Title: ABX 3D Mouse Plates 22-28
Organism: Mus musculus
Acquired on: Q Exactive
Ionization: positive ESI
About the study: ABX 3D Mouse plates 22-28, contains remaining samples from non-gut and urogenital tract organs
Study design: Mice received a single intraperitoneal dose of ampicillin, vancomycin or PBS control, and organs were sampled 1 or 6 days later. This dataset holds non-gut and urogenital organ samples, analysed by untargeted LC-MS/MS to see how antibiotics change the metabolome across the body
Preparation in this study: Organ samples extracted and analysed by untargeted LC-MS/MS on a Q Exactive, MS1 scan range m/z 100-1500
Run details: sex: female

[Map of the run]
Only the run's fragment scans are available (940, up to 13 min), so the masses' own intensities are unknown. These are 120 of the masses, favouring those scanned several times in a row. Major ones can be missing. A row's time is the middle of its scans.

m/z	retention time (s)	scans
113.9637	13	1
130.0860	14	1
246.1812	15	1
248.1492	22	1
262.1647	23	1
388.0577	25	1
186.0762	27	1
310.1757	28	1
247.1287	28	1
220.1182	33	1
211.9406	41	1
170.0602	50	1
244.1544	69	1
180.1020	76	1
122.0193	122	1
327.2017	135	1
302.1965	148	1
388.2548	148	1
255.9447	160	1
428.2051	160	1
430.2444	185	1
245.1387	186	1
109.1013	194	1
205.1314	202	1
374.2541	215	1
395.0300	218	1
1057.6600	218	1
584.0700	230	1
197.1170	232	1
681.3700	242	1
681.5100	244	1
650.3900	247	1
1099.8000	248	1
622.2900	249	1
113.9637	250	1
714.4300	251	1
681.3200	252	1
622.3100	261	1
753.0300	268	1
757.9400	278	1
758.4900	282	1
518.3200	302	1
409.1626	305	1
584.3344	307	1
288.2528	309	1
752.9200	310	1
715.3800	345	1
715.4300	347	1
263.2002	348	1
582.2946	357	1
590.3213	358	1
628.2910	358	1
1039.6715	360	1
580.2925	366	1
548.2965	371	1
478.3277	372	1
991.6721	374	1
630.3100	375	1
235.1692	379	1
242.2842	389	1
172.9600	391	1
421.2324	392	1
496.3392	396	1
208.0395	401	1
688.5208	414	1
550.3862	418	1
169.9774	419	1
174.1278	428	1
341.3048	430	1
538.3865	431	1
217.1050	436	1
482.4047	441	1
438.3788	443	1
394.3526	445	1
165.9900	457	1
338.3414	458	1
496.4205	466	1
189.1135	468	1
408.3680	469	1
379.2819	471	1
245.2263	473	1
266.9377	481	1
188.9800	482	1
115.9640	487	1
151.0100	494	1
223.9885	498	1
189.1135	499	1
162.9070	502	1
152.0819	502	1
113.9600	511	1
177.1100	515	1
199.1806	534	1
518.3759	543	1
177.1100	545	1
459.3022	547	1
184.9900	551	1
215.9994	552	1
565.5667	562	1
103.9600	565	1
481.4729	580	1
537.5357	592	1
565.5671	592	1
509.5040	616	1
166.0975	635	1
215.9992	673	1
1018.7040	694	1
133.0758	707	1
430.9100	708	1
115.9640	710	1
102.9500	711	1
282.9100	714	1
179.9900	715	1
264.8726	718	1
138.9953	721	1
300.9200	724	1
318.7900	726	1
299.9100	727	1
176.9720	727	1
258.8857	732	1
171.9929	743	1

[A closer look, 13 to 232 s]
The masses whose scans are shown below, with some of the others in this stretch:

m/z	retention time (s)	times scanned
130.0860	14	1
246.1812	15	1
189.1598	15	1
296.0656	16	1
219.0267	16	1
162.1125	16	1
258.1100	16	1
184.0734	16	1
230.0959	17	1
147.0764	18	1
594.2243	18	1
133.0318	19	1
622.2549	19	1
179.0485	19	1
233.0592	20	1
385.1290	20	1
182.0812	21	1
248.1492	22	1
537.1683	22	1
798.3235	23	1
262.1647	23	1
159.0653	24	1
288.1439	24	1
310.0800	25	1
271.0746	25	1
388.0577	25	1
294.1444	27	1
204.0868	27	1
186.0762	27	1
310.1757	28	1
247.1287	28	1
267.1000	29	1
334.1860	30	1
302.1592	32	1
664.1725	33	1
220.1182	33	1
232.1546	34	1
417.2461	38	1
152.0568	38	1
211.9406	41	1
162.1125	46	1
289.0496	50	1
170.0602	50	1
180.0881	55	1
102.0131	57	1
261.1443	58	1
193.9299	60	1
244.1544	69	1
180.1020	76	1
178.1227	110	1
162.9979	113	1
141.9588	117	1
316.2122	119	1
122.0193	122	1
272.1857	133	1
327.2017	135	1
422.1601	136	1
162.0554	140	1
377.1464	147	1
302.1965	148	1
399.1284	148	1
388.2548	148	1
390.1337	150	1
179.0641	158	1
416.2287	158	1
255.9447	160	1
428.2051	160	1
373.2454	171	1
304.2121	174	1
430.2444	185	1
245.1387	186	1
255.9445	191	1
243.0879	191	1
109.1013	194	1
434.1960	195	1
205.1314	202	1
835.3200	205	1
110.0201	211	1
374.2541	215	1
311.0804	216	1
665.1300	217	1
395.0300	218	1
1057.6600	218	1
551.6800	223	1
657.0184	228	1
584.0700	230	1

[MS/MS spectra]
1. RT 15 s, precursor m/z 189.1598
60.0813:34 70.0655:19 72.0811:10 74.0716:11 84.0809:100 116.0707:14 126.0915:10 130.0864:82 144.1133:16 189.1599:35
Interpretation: [M+H]+ of C9H20N2O2. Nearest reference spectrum Nepsilon,nepsilon,nepsilon-trimethyllysine, NC(CCCC[N+](C)(C)C)C(=O)[O-]; the fit is partial, so an isomer is as likely. Belongs to Carboxylic acids and derivatives.
Peak assignments:
  60.0813 C3H10N+
  84.0809 C5H10N+
  130.0864 C6H12NO2+ (C3H9N lost)
  189.1599 precursor

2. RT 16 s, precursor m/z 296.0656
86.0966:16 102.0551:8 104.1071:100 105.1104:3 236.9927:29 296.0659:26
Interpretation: Glycero-3-phosphocholine, C[N+](C)(C)CCOP(=O)([O-])OCC(O)CO; C8H20NO6P, [M+K]+. No standard was run. Class: Glycerophospholipids.
Chance of each structure for C8H20NO6P [M+K]+:
  Glycero-3-phosphocholine, C[N+](C)(C)CCOP(=O)([O-])OCC(O)CO, p=95%
  not listed, p=5%
Peak assignments:
  86.0966 C5H12N+
  102.0551 C4H8NO2+
  104.1071 C5H14NO+ choline
  236.9927 C5H11KO6P+ (piece *CCOP(=O)([O-])OCC(O)CO)
  296.0659 precursor

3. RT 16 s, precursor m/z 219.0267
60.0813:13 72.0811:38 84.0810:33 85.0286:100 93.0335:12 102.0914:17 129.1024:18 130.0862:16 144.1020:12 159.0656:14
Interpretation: Fragments with one fitting formula: 93.0335 C6H5O+, 85.0286 C4H5O2+. Often a marker: 85.0286 (the acylcarnitine marker); isomers are possible.

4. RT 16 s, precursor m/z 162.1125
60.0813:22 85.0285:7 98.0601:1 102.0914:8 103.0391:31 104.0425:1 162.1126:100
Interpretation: Composition C7H16NO3+; not identified further.
Peak assignments:
  60.0813 C3H10N+
  85.0285 C4H5O2+
  98.0601 C5H8NO+
  102.0914 C5H12NO+ (C2H4O2 lost)
  103.0391 C4H7O3+ (C3H9N lost)
  162.1126 precursor

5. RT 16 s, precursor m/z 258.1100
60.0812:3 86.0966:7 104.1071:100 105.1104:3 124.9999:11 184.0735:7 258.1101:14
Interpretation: Comes out with scan 2, and the two masses fit one molecule, C8H20NO6P, as [M+K]+ there and [M+H]+ here. From this scan alone: C8H21NO6P, seen as [M]+. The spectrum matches Glycero-3-phosphocholine, C[N+](C)(C)CCOP(=O)(O)OCC(O)CO (MSI level 2). Stereochemistry is not determined. Class: Lipids and lipid-like molecules > Glycerophospholipids.
Peak assignments:
  60.0812 C3H10N+
  86.0966 C5H12N+
  104.1071 C5H14NO+
  124.9999 C2H6O4P+
  184.0735 C5H15NO4P+ (C3H6O2 lost)
  258.1101 precursor

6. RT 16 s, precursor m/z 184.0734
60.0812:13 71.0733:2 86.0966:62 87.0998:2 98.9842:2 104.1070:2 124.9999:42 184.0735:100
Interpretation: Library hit: Phosphocholine; C5H15NO4P; [M]+; C[N+](C)(C)CCOP(=O)(O)O. No standard was run, so an isomer is possible. Compound class: Organic nitrogen compounds / Organonitrogen compounds.
Peak assignments:
  60.0812 C3H10N+ protonated trimethylamine
  86.0966 C5H12N+ (H3PO4 lost)
  98.9842 H4O4P+ (C5H11N lost)
  104.1070 C5H14NO+ choline
  124.9999 C2H6O4P+ (C3H9N lost)
  184.0735 precursor

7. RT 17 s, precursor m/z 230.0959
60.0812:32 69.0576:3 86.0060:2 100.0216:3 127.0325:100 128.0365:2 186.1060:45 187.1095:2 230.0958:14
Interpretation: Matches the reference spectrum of Ergothioneine. Formula C9H15N3O2S, ion [M+H]+, structure C[N+](C)(C)C(Cc1c[nH]c(=S)[nH]1)C(=O)[O-]. Isomers are not excluded. Class: Organic acids and derivatives > Carboxylic acids and derivatives.
Peak assignments:
  60.0812 C3H10N+ protonated trimethylamine
  86.0060 C3H4NS+
  100.0216 C4H6NS+
  127.0325 C5H7N2S+
  186.1060 C8H16N3S+ (CO2 lost)
  230.0958 precursor

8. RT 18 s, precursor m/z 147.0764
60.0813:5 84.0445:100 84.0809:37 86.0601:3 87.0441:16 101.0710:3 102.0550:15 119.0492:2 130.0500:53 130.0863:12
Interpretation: Likely Glutamine, NC(=O)CCC(N)C(=O)O (C5H10N2O3, [M+H]+). Class: Carboxylic acids and derivatives.
Chance of each structure for C5H10N2O3 [M+H]+:
  Glutamine, NC(=O)CCC(N)C(=O)O, p=89%
  not listed, p=11%
Peak assignments:
  60.0813 C3H10N+ (C2HNO3 lost)
  84.0445 C4H6NO+ (CH5NO2 lost)
  87.0441 C4H7O2+ (CH4N2O lost)
  102.0550 C4H8NO2+ (CH3NO lost)
  130.0500 C5H8NO3+ (NH3 lost)

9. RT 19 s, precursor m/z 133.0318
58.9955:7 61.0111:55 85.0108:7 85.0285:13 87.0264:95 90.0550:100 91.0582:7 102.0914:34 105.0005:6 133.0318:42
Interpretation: Composition C5H9O2S+; not identified further.
Peak assignments:
  58.9955 C2H3S+ (C3H6O2 lost)
  61.0111 C2H5S+ (C3H4O2 lost)
  85.0108 C4H5S+ (CH4O2 lost)
  85.0285 C4H5O2+ (CH4S lost)
  87.0264 C4H7S+ (CH2O2 lost)
  105.0005 C3H5O2S+ (C2H4 lost)
  133.0318 precursor

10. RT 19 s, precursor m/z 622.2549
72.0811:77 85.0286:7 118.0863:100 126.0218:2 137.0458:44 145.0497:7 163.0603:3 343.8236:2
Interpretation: Fragments with one fitting formula: 145.0497 C6H9O4+, 137.0458 C5H5N4O+, 118.0863 C5H12NO2+, 85.0286 C4H5O2+, 72.0811 C4H10N+.

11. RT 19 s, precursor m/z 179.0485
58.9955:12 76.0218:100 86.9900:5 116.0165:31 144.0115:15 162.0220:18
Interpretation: Level 2: Cys-gly | C5H10N2O3S | [M+H]+ | NC(CS)C(O)=NCC(=O)O. Class: Organic acids and derivatives > Carboxylic acids and derivatives.
Peak assignments:
  58.9955 C2H3S+
  76.0218 C2H6NS+
  86.9900 C3H3OS+ (C2H8N2O2 lost)
  116.0165 C4H6NOS+ (CH5NO2 lost)
  144.0115 C5H6NO2S+ (H2O + NH3 lost)
  162.0220 C5H8NO3S+ (NH3 lost)

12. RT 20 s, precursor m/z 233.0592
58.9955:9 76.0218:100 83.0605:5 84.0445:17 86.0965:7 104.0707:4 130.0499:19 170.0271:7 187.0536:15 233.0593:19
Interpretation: Composition C8H13N2O4S+; not identified further. Class: Carboxylic acids and derivatives.
Peak assignments:
  58.9955 C2H3S+
  76.0218 C2H6NS+
  83.0605 C4H7N2+
  84.0445 C4H6NO+
  86.0965 C5H12N+
  104.0707 C4H10NO2+
  130.0499 C5H8NO3+
  170.0271 C7H8NO2S+ (CH5NO2 lost)
  187.0536 C7H11N2O2S+ (CH2O2 lost)
  233.0593 precursor

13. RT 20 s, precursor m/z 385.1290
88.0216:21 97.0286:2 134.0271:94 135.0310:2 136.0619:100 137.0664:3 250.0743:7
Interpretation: Level 2: S-adenosylhomocysteine | C14H20N6O5S | [M+H]+ | O=C(O)C(N)CCSCC1OC(n2cnc3c(N)ncnc32)C(O)C1O Stereochemistry is not determined. Class: 5-deoxyribonucleosides.
Peak assignments:
  88.0216 C3H6NS+
  97.0286 C5H5O2+
  134.0271 C4H8NO2S+ (piece *SCCC(N)C(=O)O)
  136.0619 C5H6N5+ protonated adenine
  250.0743 C9H16NO5S+ (piece *C1OC(CSCCC(N)C(=O)O)C(O)C1O)

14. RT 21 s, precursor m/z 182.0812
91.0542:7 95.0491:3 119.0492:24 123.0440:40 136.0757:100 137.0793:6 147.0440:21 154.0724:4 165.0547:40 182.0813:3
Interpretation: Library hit: Tyrosine; C9H11NO3; [M+H]+; NC(Cc1ccc(O)cc1)C(=O)O. Stereochemistry is not determined. (Organic acids and derivatives / Carboxylic acids and derivatives).
Peak assignments:
  91.0542 C7H7+ (C2H5NO3 lost)
  95.0491 C6H7O+ (C3H5NO2 lost)
  119.0492 C8H7O+ (CH5NO2 lost)
  123.0440 C7H7O2+ (C2H5NO lost)
  136.0757 C8H10NO+ (CH2O2 lost)
  147.0440 C9H7O2+ (H2O + NH3 lost)
  165.0547 C9H9O3+ (NH3 lost)
  182.0813 precursor

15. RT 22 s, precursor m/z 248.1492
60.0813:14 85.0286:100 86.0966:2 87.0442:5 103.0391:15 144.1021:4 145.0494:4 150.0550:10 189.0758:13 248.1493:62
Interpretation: Lipid CAR 4:0;O (C11H21NO5, [M+H]+), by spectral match. The places of the oxygens and of any double bond are not determined. Class: acylcarnitine.
Peak assignments:
  60.0813 C3H10N+
  85.0286 C4H5O2+
  103.0391 C4H7O3+
  144.1021 C7H14NO2+
  189.0758 C8H13O5+ (C3H9N lost)
  248.1493 precursor

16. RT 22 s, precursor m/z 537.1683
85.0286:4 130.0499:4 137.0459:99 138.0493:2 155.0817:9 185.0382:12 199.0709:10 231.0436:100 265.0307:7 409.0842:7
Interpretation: Likely Inosine, O=c1nc[nH]c2c1ncn2C1OC(CO)C(O)C1O (C10H12N4O5, [2M+H]+). Another ion of the same compound would help confirm this.
Peak assignments:
  85.0286 C4H5O2+
  137.0459 C5H5N4O+ (piece *n1cnc2c(=O)nc[nH]c21)
  155.0817 C7H11N2O2+
  199.0709 C8H11N2O4+
  409.0842 C13H13N8O8+

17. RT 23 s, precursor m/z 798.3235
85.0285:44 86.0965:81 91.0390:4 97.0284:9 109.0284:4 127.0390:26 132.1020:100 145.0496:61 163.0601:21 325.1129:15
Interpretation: Ion formula probably C30H56NO23+.
Peak assignments:
  85.0285 C4H5O2+
  86.0965 C5H12N+
  97.0284 C5H5O2+
  127.0390 C6H7O3+
  132.1020 C6H14NO2+
  145.0496 C6H9O4+
  163.0601 C6H11O5+
  325.1129 C12H21O10+

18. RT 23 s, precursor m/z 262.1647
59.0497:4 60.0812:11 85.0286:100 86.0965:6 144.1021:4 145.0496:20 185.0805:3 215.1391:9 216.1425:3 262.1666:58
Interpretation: Lipid: CAR 5:0;O (C12H23NO5, [M+H]+).
Peak assignments:
  60.0812 C3H10N+
  85.0286 C4H5O2+
  86.0965 C5H12N+
  144.1021 C7H14NO2+
  145.0496 C6H9O4+
  262.1666 precursor

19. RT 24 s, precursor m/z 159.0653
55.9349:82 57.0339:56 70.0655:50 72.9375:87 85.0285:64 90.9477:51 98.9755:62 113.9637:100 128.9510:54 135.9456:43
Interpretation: Fragments with one fitting formula: 85.0285 C4H5O2+, 57.0339 C3H5O+.

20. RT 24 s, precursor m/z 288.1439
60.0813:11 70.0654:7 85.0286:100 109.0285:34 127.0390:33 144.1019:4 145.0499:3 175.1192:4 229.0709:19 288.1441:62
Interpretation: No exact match. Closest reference: CAR 5:1 ([M]+ 244.1543), shifted by +43.9898 (+CO2). That gives C13H22NO6+. Probably a carboxyl group added; the site is not known. The formula is firmer than the structure.
Peak assignments:
  60.0813 C3H10N+
  85.0286 C4H5O2+
  127.0390 C6H7O3+
  144.1019 C7H14NO2+
  145.0499 C6H9O4+
  229.0709 C10H13O6+ (C3H9N lost)
  288.1441 precursor

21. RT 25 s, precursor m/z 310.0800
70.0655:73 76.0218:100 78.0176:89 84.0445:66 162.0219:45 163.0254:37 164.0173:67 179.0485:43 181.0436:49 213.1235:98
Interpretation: Fragments with one fitting formula: 84.0445 C4H6NO+, 70.0655 C4H8N+. Often a marker: 84.0445 (glutamate or glutamine fragment), 70.0655 (proline immonium); isomers are possible.

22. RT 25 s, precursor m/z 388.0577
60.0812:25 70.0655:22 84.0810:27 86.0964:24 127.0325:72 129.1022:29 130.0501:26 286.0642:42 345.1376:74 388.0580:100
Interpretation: Fragments with one fitting formula: 130.0501 C5H8NO3+, 129.1022 C6H13N2O+, 86.0964 C5H12N+, 84.0810 C5H10N+, 70.0655 C4H8N+, 60.0812 C3H10N+. Often a marker: 86.0964 (leucine or isoleucine immonium), 84.0810 (lysine or pipecolate immonium), 70.0655 (proline immonium); isomers are possible.

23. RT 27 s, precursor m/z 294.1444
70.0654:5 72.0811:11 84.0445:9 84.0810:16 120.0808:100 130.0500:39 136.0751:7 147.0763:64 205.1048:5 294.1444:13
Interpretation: Tentative: Phe-Gln (C14H19N3O4, [M+H]+), NC(=O)CCC(NC(=O)C(N)Cc1ccccc1)C(=O)O, or a close isomer. Class: Carboxylic acids and derivatives.
Peak assignments:
  84.0445 C4H6NO+
  120.0808 C8H10N+
  130.0500 C5H8NO3+
  136.0751 C8H10NO+
  147.0763 C5H11N2O3+
  294.1444 precursor

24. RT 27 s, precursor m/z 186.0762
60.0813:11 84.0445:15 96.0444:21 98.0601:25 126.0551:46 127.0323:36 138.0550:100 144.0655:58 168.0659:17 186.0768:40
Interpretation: Composition C8H12NO4+; not identified further. Class: Organooxygen compounds.
Peak assignments:
  84.0445 C4H6NO+
  96.0444 C5H6NO+ (C3H6O3 lost)
  98.0601 C5H8NO+ (C3H4O3 lost)
  126.0551 C6H8NO2+ (C2H4O2 lost)
  138.0550 C7H8NO2+ (CH4O2 lost)
  144.0655 C6H10NO3+ (C2H2O lost)
  168.0659 C8H10NO3+ (H2O lost)
  186.0768 precursor

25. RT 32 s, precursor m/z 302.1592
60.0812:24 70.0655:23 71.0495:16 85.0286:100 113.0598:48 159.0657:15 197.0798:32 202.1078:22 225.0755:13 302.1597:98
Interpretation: Lipid: CAR 7:2;O2 (C14H23NO6, [M+H]+). Only the carbons, unsaturation and extra oxygens of the chain are known.
Peak assignments:
  60.0812 C3H10N+
  70.0655 C4H8N+
  71.0495 C4H7O+
  85.0286 C4H5O2+
  113.0598 C6H9O2+
  159.0657 C7H11O4+
  202.1078 C9H16NO4+
  225.0755 C11H13O5+
  302.1597 precursor

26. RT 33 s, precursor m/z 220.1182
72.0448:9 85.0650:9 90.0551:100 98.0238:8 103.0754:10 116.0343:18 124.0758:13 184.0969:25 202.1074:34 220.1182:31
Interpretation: [M+H]+ of pantothenic acid (C9H17NO5); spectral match. CC(C)(CO)C(O)C(=O)NCCC(=O)O. Compound class: Organooxygen compounds.
Peak assignments:
  72.0448 C3H6NO+
  85.0650 C5H9O+
  90.0551 C3H8NO2+
  98.0238 C4H4NO2+
  103.0754 C5H11O2+ (piece *C(O)C(C)(C)CO)
  116.0343 C4H6NO3+ (piece *C(=O)NCCC(=O)O)
  124.0758 C7H10NO+
  184.0969 C9H14NO3+ (2 H2O lost)
  202.1074 C9H16NO4+ (H2O lost)
  220.1182 precursor

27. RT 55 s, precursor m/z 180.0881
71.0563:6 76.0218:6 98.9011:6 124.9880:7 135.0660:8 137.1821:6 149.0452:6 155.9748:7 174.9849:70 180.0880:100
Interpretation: Losses from the precursor: CH3NO to 135.0660.

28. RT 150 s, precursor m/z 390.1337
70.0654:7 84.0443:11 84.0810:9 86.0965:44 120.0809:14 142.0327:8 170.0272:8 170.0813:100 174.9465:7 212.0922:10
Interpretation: Fragments with one fitting formula: 170.0813 C8H12NO3+, 120.0809 C8H10N+, 86.0965 C5H12N+, 84.0810 C5H10N+, 84.0443 C4H6NO+, 70.0654 C4H8N+. Often a marker: 86.0965 (leucine or isoleucine immonium); isomers are possible. Candidate ion formulas, none certain: C18H25NNaO5S+ 0.12.

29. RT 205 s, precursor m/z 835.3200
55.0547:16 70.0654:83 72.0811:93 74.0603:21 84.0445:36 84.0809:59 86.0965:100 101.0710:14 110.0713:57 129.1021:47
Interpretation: Fragments with one fitting formula: 129.1021 C6H13N2O+, 110.0713 C5H8N3+, 101.0710 C4H9N2O+, 86.0965 C5H12N+, 84.0809 C5H10N+, 84.0445 C4H6NO+, 74.0603 C3H8NO+, 72.0811 C4H10N+, 70.0654 C4H8N+, 55.0547 C4H7+. Often a marker: 110.0713 (histidine immonium), 86.0965 (leucine or isoleucine immonium), 84.0809 (lysine or pipecolate immonium); isomers are possible.

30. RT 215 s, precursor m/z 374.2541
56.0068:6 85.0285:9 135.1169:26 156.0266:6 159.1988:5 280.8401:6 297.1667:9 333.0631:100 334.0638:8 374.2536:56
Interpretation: Fragments with one fitting formula: 135.1169 C10H15+, 85.0285 C4H5O2+.

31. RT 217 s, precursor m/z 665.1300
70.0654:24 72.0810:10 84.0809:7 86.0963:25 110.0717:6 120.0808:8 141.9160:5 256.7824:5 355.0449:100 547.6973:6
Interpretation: Fragments with one fitting formula: 120.0808 C8H10N+, 86.0963 C5H12N+, 84.0809 C5H10N+, 72.0810 C4H10N+, 70.0654 C4H8N+. Often a marker: 86.0963 (leucine or isoleucine immonium), 70.0654 (proline immonium); isomers are possible.

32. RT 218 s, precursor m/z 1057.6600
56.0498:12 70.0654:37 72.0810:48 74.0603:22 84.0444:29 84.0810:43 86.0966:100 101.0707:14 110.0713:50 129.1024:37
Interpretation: Fragments with one fitting formula: 129.1024 C6H13N2O+, 110.0713 C5H8N3+, 101.0707 C4H9N2O+, 86.0966 C5H12N+, 84.0810 C5H10N+, 84.0444 C4H6NO+, 74.0603 C3H8NO+, 72.0810 C4H10N+, 70.0654 C4H8N+, 56.0498 C3H6N+. Often a marker: 110.0713 (histidine immonium), 86.0966 (leucine or isoleucine immonium), 84.0810 (lysine or pipecolate immonium); isomers are possible.

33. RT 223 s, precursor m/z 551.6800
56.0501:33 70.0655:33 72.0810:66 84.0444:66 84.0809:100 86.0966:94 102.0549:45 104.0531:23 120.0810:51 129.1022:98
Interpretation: Fragments with one fitting formula: 129.1022 C6H13N2O+, 120.0810 C8H10N+, 102.0549 C4H8NO2+, 86.0966 C5H12N+, 84.0809 C5H10N+, 84.0444 C4H6NO+, 72.0810 C4H10N+, 70.0655 C4H8N+, 56.0501 C3H6N+. Often a marker: 120.0810 (phenylalanine immonium), 84.0809 (lysine or pipecolate immonium), 84.0444 (glutamate or glutamine fragment); isomers are possible.

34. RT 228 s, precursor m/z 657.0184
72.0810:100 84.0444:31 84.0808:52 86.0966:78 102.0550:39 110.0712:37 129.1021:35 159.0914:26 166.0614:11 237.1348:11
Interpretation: Fragments with one fitting formula: 159.0914 C10H11N2+, 129.1021 C6H13N2O+, 110.0712 C5H8N3+, 102.0550 C4H8NO2+, 86.0966 C5H12N+, 84.0808 C5H10N+, 84.0444 C4H6NO+, 72.0810 C4H10N+. Often a marker: 159.0914 (tryptophan immonium), 110.0712 (histidine immonium), 86.0966 (leucine or isoleucine immonium); isomers are possible.

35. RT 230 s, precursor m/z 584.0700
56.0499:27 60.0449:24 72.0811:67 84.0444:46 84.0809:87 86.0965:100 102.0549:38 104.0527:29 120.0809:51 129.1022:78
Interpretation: Fragments with one fitting formula: 129.1022 C6H13N2O+, 120.0809 C8H10N+, 102.0549 C4H8NO2+, 86.0965 C5H12N+, 84.0809 C5H10N+, 84.0444 C4H6NO+, 72.0811 C4H10N+, 60.0449 C2H6NO+, 56.0499 C3H6N+. Often a marker: 120.0809 (phenylalanine immonium), 86.0965 (leucine or isoleucine immonium), 84.0809 (lysine or pipecolate immonium); isomers are possible.

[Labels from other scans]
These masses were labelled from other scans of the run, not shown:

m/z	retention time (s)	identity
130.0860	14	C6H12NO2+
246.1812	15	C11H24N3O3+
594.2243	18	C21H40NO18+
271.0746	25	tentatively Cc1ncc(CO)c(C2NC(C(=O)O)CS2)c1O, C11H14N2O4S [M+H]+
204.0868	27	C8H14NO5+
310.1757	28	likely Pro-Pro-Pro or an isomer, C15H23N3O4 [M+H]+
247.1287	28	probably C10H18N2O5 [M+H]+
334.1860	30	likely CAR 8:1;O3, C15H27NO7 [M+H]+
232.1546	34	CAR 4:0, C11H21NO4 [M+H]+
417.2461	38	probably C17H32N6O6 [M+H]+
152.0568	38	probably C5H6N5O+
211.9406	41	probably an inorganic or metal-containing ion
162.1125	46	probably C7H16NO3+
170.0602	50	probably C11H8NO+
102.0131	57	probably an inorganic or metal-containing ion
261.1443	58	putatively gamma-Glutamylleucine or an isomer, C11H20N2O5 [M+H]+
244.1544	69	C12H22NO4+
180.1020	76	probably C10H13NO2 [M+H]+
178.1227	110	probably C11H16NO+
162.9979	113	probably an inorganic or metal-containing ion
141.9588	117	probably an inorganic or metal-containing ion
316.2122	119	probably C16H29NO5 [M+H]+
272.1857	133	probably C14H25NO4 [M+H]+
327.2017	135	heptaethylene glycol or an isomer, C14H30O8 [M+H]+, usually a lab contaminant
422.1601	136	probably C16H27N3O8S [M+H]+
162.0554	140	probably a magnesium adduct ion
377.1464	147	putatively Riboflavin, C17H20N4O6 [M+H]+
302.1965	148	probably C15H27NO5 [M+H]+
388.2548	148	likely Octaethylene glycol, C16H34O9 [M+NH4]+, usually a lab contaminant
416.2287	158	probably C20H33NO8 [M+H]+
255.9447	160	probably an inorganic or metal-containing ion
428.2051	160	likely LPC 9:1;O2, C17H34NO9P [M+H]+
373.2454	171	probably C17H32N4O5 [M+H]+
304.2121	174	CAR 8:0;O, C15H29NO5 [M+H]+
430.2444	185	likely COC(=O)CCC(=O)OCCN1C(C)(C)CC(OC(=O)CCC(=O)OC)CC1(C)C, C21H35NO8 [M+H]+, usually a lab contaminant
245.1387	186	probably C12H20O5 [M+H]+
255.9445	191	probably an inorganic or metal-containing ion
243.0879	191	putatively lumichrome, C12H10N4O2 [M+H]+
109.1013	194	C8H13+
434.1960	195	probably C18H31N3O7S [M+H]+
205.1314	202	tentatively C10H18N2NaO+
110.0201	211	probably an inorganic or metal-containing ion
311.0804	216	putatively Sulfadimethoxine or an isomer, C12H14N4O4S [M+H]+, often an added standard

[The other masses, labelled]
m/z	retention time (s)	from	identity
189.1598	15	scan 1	tentatively Nepsilon,nepsilon,nepsilon-trimethyllysine or an isomer, C9H20N2O2 [M+H]+
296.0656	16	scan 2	Glycero-3-phosphocholine, C8H20NO6P [M+K]+
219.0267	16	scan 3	unassigned
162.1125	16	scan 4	C7H16NO3+
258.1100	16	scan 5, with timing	putatively Glycero-3-phosphocholine, C8H21NO6P [M]+, though it may just be [M+H]+ of the molecule that gives 296.0656 (Glycero-3-phosphocholine)
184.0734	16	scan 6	putatively Phosphocholine, C5H15NO4P [M]+
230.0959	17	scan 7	putatively Ergothioneine, C9H15N3O2S [M+H]+
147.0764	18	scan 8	likely Glutamine, C5H10N2O3 [M+H]+
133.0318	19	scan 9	C5H9O2S+
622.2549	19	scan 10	unassigned
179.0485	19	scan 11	putatively Cys-gly, C5H10N2O3S [M+H]+
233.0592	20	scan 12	C8H13N2O4S+
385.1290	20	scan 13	putatively S-adenosylhomocysteine, C14H20N6O5S [M+H]+
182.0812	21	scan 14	putatively Tyrosine, C9H11NO3 [M+H]+
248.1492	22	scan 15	putatively CAR 4:0;O, C11H21NO5 [M+H]+
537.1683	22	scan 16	likely Inosine, C10H12N4O5 [2M+H]+
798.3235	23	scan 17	tentatively C30H56NO23+
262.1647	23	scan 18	CAR 5:0;O, C12H23NO5 [M+H]+
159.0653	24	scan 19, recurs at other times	unassigned (perhaps background, or a peak's tail)
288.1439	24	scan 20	C13H22NO6+
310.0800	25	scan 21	unassigned
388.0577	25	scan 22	unassigned
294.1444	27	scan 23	tentatively Phe-Gln or an isomer, C14H19N3O4 [M+H]+
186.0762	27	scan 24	C8H12NO4+
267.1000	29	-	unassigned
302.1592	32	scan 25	CAR 7:2;O2, C14H23NO6 [M+H]+
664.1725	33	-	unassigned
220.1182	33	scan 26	putatively pantothenic acid, C9H17NO5 [M+H]+
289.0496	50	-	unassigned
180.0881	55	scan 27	unassigned
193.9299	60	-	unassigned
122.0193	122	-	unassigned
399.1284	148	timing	probably [M+Na]+ of the molecule that gives 377.1464 (putatively Riboflavin)
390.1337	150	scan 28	unassigned
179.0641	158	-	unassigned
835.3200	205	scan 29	unassigned
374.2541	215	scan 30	unassigned
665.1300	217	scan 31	unassigned
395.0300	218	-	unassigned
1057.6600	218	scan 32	unassigned
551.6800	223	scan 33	unassigned
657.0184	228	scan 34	unassigned
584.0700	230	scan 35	unassigned

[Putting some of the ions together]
- At 147 s, 2 masses probably come from one molecule, putatively Riboflavin (C17H20N4O6): 377.1464 [M+H]+ and 399.1284 [M+Na]+.